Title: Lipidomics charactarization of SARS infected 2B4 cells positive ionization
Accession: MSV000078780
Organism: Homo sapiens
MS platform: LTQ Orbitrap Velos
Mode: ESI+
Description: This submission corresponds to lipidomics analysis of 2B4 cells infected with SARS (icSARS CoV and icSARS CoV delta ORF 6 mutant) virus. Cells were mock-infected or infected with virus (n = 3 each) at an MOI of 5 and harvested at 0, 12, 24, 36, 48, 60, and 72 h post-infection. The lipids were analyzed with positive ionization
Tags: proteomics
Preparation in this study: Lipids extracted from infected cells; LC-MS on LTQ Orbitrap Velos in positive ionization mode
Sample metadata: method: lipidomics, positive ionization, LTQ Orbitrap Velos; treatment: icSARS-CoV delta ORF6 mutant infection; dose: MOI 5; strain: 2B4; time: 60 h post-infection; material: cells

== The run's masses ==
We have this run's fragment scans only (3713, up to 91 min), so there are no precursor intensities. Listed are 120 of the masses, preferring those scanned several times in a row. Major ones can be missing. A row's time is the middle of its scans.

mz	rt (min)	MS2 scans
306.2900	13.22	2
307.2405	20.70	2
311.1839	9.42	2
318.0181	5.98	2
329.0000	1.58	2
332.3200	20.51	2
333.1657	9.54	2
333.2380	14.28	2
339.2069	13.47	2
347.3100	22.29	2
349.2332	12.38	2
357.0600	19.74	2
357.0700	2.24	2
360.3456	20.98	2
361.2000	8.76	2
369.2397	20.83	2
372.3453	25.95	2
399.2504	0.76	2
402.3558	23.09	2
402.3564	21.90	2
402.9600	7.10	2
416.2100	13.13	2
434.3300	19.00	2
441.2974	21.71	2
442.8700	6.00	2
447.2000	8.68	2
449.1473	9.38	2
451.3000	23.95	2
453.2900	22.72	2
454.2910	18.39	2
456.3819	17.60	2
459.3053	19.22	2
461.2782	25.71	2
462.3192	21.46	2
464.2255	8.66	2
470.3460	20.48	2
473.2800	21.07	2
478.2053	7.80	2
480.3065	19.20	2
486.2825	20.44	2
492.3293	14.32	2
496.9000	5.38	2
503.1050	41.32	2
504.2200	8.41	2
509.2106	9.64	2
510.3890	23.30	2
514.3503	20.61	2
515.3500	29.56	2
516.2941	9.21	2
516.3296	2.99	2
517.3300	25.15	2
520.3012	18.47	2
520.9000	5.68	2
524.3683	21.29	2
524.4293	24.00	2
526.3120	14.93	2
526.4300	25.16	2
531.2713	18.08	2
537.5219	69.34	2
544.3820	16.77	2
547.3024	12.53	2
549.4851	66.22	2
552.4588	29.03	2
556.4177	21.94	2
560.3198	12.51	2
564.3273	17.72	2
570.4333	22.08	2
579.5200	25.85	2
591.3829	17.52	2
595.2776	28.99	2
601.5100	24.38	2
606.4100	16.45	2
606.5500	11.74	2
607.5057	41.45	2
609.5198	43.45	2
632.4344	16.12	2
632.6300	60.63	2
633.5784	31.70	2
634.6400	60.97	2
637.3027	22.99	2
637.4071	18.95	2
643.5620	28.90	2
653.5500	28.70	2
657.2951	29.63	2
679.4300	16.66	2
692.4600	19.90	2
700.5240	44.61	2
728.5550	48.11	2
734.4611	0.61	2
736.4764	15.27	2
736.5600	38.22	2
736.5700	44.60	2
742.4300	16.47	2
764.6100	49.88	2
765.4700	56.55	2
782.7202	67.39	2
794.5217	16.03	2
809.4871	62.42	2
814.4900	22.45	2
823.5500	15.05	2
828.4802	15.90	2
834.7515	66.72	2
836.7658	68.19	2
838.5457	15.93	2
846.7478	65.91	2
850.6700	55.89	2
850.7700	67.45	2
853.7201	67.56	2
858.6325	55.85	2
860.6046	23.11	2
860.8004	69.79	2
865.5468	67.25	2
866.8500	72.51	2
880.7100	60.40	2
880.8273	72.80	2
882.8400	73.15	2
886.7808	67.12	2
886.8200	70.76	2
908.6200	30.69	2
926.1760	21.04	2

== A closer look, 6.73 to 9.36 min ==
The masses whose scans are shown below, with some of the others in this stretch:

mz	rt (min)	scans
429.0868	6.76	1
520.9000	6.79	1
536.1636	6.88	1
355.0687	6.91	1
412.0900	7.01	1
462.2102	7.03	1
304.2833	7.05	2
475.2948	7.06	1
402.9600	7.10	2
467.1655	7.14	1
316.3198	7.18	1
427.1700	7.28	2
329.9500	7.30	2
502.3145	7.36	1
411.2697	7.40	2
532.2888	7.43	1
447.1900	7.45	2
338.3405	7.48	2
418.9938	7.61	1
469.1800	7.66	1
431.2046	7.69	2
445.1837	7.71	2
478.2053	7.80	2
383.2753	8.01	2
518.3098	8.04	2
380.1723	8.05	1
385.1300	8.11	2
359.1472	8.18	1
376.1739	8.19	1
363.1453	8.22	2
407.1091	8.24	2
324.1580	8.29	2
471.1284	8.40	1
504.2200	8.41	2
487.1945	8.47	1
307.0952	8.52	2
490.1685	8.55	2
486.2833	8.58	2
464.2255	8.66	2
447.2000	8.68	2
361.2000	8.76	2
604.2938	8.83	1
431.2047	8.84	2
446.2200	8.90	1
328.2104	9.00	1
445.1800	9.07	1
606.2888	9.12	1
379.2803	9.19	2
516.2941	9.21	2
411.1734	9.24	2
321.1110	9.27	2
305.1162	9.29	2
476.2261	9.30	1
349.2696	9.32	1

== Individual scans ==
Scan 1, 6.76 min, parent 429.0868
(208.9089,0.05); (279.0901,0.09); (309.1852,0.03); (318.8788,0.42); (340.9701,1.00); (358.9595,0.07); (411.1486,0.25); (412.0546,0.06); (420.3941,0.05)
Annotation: Likely siloxane background ion. This scan alone may not settle the call.

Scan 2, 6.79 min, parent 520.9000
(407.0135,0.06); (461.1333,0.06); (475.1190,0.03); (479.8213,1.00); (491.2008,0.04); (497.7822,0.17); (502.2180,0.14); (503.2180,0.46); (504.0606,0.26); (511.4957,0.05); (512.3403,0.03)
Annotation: Likely inorganic or metal-containing ion. This scan alone may not settle the call.

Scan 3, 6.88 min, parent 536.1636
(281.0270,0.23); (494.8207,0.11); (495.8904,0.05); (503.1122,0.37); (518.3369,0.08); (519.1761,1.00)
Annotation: Likely siloxane background ion. This scan alone may not settle the call.

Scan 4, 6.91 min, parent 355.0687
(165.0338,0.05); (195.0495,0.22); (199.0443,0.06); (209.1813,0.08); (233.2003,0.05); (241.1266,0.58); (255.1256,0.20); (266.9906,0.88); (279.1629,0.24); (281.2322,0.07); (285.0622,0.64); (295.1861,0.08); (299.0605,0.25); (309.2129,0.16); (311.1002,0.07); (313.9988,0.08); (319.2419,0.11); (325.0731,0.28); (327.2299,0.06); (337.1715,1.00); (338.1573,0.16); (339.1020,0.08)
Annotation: Likely siloxane background ion. This scan alone may not settle the call.

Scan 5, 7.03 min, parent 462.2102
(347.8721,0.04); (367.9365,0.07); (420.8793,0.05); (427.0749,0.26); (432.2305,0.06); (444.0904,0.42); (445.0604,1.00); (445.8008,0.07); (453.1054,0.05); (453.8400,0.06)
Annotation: Tentative composition C24H32NO8+. Another ion of the same compound would help confirm this. Some main peaks are unassigned, so the spectrum may be mixed.

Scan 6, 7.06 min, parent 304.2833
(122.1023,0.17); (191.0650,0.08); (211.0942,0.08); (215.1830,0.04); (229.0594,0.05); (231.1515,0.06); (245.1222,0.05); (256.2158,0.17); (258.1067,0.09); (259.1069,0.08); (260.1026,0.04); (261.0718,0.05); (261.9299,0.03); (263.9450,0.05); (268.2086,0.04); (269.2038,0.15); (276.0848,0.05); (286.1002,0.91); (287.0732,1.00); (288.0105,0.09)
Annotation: Ion formula C17H38NO3+; adduct and structure open. This scan alone may not settle the call. Some main peaks are unassigned, so the spectrum may be mixed.

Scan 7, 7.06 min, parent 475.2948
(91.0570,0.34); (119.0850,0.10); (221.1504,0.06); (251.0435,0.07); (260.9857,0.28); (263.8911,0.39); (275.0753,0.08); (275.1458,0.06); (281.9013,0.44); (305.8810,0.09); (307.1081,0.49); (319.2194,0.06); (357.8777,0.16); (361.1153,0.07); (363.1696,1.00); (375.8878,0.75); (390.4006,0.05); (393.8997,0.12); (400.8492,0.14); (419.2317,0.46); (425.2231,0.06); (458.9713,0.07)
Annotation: Tentative composition C28H44O4P+.

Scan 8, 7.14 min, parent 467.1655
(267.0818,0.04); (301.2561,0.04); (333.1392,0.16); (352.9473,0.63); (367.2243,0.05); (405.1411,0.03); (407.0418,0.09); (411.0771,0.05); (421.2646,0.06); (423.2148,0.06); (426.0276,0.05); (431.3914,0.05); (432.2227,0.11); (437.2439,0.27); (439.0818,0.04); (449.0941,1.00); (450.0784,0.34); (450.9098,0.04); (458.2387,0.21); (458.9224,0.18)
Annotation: Tentative composition C24H28NaO8+. This scan alone may not settle the call. Some main peaks are unassigned, so the spectrum may be mixed.

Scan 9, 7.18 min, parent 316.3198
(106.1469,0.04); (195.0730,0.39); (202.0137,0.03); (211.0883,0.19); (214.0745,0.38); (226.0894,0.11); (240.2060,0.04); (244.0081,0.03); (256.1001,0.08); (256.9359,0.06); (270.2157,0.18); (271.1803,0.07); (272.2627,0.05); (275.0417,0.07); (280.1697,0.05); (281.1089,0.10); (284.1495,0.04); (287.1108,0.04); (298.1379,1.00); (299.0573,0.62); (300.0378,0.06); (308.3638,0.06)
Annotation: Tentative composition C19H42NO2+. Some main peaks are unassigned, so the spectrum may be mixed.

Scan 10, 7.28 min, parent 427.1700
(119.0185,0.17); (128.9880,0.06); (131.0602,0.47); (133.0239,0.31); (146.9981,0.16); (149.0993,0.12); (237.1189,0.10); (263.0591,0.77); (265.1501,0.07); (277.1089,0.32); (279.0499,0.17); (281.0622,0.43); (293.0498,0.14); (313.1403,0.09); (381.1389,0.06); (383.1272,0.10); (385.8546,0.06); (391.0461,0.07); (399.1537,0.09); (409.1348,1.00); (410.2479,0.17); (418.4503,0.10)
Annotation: Tentative composition C22H28NaO7+. This scan alone may not settle the call. Some main peaks are unassigned, so the spectrum may be mixed.

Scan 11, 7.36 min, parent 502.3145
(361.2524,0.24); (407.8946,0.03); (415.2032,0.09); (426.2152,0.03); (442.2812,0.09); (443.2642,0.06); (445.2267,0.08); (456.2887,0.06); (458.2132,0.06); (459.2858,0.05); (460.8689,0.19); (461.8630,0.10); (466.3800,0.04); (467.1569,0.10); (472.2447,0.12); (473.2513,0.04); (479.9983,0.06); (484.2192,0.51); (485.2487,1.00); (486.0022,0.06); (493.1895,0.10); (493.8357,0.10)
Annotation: Tentative composition C29H44NO6+. This scan alone may not settle the call. Some main peaks are unassigned, so the spectrum may be mixed.

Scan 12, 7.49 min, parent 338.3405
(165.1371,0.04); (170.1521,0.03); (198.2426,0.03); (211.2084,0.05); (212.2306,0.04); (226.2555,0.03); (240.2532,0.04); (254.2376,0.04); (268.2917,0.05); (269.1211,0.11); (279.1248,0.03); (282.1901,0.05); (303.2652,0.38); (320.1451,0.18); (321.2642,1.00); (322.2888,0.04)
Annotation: Ion formula C22H44NO+; adduct and structure open. This scan alone may not settle the call. Some main peaks are unassigned, so the spectrum may be mixed.

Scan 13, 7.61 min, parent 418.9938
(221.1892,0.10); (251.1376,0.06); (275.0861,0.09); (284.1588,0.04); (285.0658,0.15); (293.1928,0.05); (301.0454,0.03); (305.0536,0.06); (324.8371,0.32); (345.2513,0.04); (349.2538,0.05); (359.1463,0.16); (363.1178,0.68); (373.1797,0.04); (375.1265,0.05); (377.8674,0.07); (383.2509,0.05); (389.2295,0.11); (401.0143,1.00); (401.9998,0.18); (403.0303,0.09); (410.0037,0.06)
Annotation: Likely inorganic or metal-containing ion. This scan alone may not settle the call.

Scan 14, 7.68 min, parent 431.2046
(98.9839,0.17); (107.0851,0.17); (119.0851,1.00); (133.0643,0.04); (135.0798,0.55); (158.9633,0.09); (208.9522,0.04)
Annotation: Ion formula C24H31O7+; adduct and structure open.
Peaks:
  107.0851 C8H11+
  119.0851 C9H11+
  133.0643 C9H9O+
  135.0798 C9H11O+

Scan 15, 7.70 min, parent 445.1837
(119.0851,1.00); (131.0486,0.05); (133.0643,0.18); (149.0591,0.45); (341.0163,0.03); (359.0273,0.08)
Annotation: Ion C24H29O8+, likely [M+H]+ of C24H28O8; structure open.
Peaks:
  119.0851 C9H11+
  131.0486 C9H7O+
  133.0643 C9H9O+
  149.0591 C9H9O2+

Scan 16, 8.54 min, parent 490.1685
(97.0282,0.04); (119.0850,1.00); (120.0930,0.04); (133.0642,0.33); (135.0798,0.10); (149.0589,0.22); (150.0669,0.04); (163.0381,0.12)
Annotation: The ion is best explained as C24H28NO10+.
Peaks:
  119.0850 C9H11+
  133.0642 C9H9O+
  135.0798 C9H11O+
  149.0589 C9H9O2+
  163.0381 C9H7O3+

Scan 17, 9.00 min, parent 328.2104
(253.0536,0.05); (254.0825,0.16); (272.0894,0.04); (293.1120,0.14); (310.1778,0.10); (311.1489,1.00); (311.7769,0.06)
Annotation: Ion formula C17H30NO5+; adduct and structure open. This scan alone may not settle the call. Some main peaks are unassigned, so the spectrum may be mixed.

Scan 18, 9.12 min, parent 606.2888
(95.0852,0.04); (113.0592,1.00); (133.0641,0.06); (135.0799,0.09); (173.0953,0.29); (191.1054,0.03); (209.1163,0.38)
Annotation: Ion C31H44NO11+, likely [M+NH4]+ of C31H40O11; structure open. Class: Benzene and substituted derivatives.
Peaks:
  113.0592 C6H9O2+
  133.0641 C9H9O+
  135.0799 C9H11O+
  173.0953 C12H13O+
  209.1163 C12H17O3+

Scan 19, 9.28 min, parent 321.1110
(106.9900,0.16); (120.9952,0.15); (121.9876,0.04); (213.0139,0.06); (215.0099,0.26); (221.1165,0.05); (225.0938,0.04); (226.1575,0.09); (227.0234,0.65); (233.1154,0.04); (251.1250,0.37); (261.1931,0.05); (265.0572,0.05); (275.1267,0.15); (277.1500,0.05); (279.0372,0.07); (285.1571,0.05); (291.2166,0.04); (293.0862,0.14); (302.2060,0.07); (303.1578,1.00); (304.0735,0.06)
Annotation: Ion formula C20H17O4+; adduct and structure open. This scan alone may not settle the call. Some main peaks are unassigned, so the spectrum may be mixed.

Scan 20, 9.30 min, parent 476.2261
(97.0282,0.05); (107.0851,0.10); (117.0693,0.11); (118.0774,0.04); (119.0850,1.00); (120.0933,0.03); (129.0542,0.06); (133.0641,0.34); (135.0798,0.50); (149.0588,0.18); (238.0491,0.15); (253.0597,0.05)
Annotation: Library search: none. Candidate ion formulas, none certain: C25H34NO8+ 0.84. If C25H34NO8+: assigned product ions: 238.0491 C14H8NO3+, 149.0588 C9H9O2+, 135.0798 C9H11O+, 133.0641 C9H9O+, 129.0542 C6H9O3+, 119.0850 C9H11+, 117.0693 C9H9+, 107.0851 C8H11+, 97.0282 C5H5O2+.

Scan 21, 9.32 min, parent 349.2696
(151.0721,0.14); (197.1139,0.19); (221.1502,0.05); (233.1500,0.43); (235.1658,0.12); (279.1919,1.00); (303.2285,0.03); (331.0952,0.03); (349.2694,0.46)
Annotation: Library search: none. Candidate ion formulas, none certain: C20H38NaO3+ 0.23.

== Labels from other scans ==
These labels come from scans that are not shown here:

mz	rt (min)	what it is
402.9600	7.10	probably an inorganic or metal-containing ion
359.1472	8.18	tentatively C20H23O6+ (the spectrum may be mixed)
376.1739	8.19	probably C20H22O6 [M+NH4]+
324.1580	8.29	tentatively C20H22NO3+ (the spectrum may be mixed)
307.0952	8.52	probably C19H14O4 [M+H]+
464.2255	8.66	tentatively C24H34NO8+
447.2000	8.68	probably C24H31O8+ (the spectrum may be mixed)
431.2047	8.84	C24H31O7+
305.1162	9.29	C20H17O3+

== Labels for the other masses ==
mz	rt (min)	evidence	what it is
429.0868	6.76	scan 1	probably a siloxane background ion
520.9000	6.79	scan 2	probably an inorganic or metal-containing ion
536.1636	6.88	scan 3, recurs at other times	probably a siloxane background ion (perhaps background, or a peak's tail)
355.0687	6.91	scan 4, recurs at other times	probably a siloxane background ion (perhaps background, or a peak's tail)
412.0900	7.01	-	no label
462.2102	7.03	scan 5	tentatively C24H32NO8+ (the spectrum may be mixed)
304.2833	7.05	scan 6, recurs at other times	probably C17H38NO3+ (the spectrum may be mixed) (perhaps background, or a peak's tail)
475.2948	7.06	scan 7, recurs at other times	tentatively C28H44O4P+ (perhaps background, or a peak's tail)
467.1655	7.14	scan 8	tentatively C24H28NaO8+ (the spectrum may be mixed)
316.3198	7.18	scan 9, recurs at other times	tentatively C19H42NO2+ (the spectrum may be mixed) (perhaps background, or a peak's tail)
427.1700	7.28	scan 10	tentatively C22H28NaO7+ (the spectrum may be mixed)
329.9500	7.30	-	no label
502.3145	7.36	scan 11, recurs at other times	tentatively C29H44NO6+ (the spectrum may be mixed) (perhaps background, or a peak's tail)
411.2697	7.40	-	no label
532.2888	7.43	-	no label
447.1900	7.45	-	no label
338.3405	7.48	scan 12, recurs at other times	probably C22H44NO+ (the spectrum may be mixed) (perhaps background, or a peak's tail)
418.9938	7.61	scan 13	probably an inorganic or metal-containing ion
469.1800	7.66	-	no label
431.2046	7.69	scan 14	C24H31O7+
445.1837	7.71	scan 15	probably C24H28O8 [M+H]+
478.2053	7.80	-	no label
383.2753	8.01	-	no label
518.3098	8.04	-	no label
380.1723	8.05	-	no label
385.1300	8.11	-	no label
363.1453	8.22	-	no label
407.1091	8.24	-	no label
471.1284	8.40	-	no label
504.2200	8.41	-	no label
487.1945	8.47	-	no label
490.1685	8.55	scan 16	C24H28NO10+
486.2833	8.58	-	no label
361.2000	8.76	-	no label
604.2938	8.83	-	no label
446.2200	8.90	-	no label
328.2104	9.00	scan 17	probably C17H30NO5+ (the spectrum may be mixed)
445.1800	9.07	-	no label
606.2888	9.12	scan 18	probably C31H40O11 [M+NH4]+
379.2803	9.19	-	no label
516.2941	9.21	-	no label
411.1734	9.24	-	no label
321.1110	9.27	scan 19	probably C20H17O4+ (the spectrum may be mixed)
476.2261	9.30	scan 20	no label
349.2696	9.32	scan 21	no label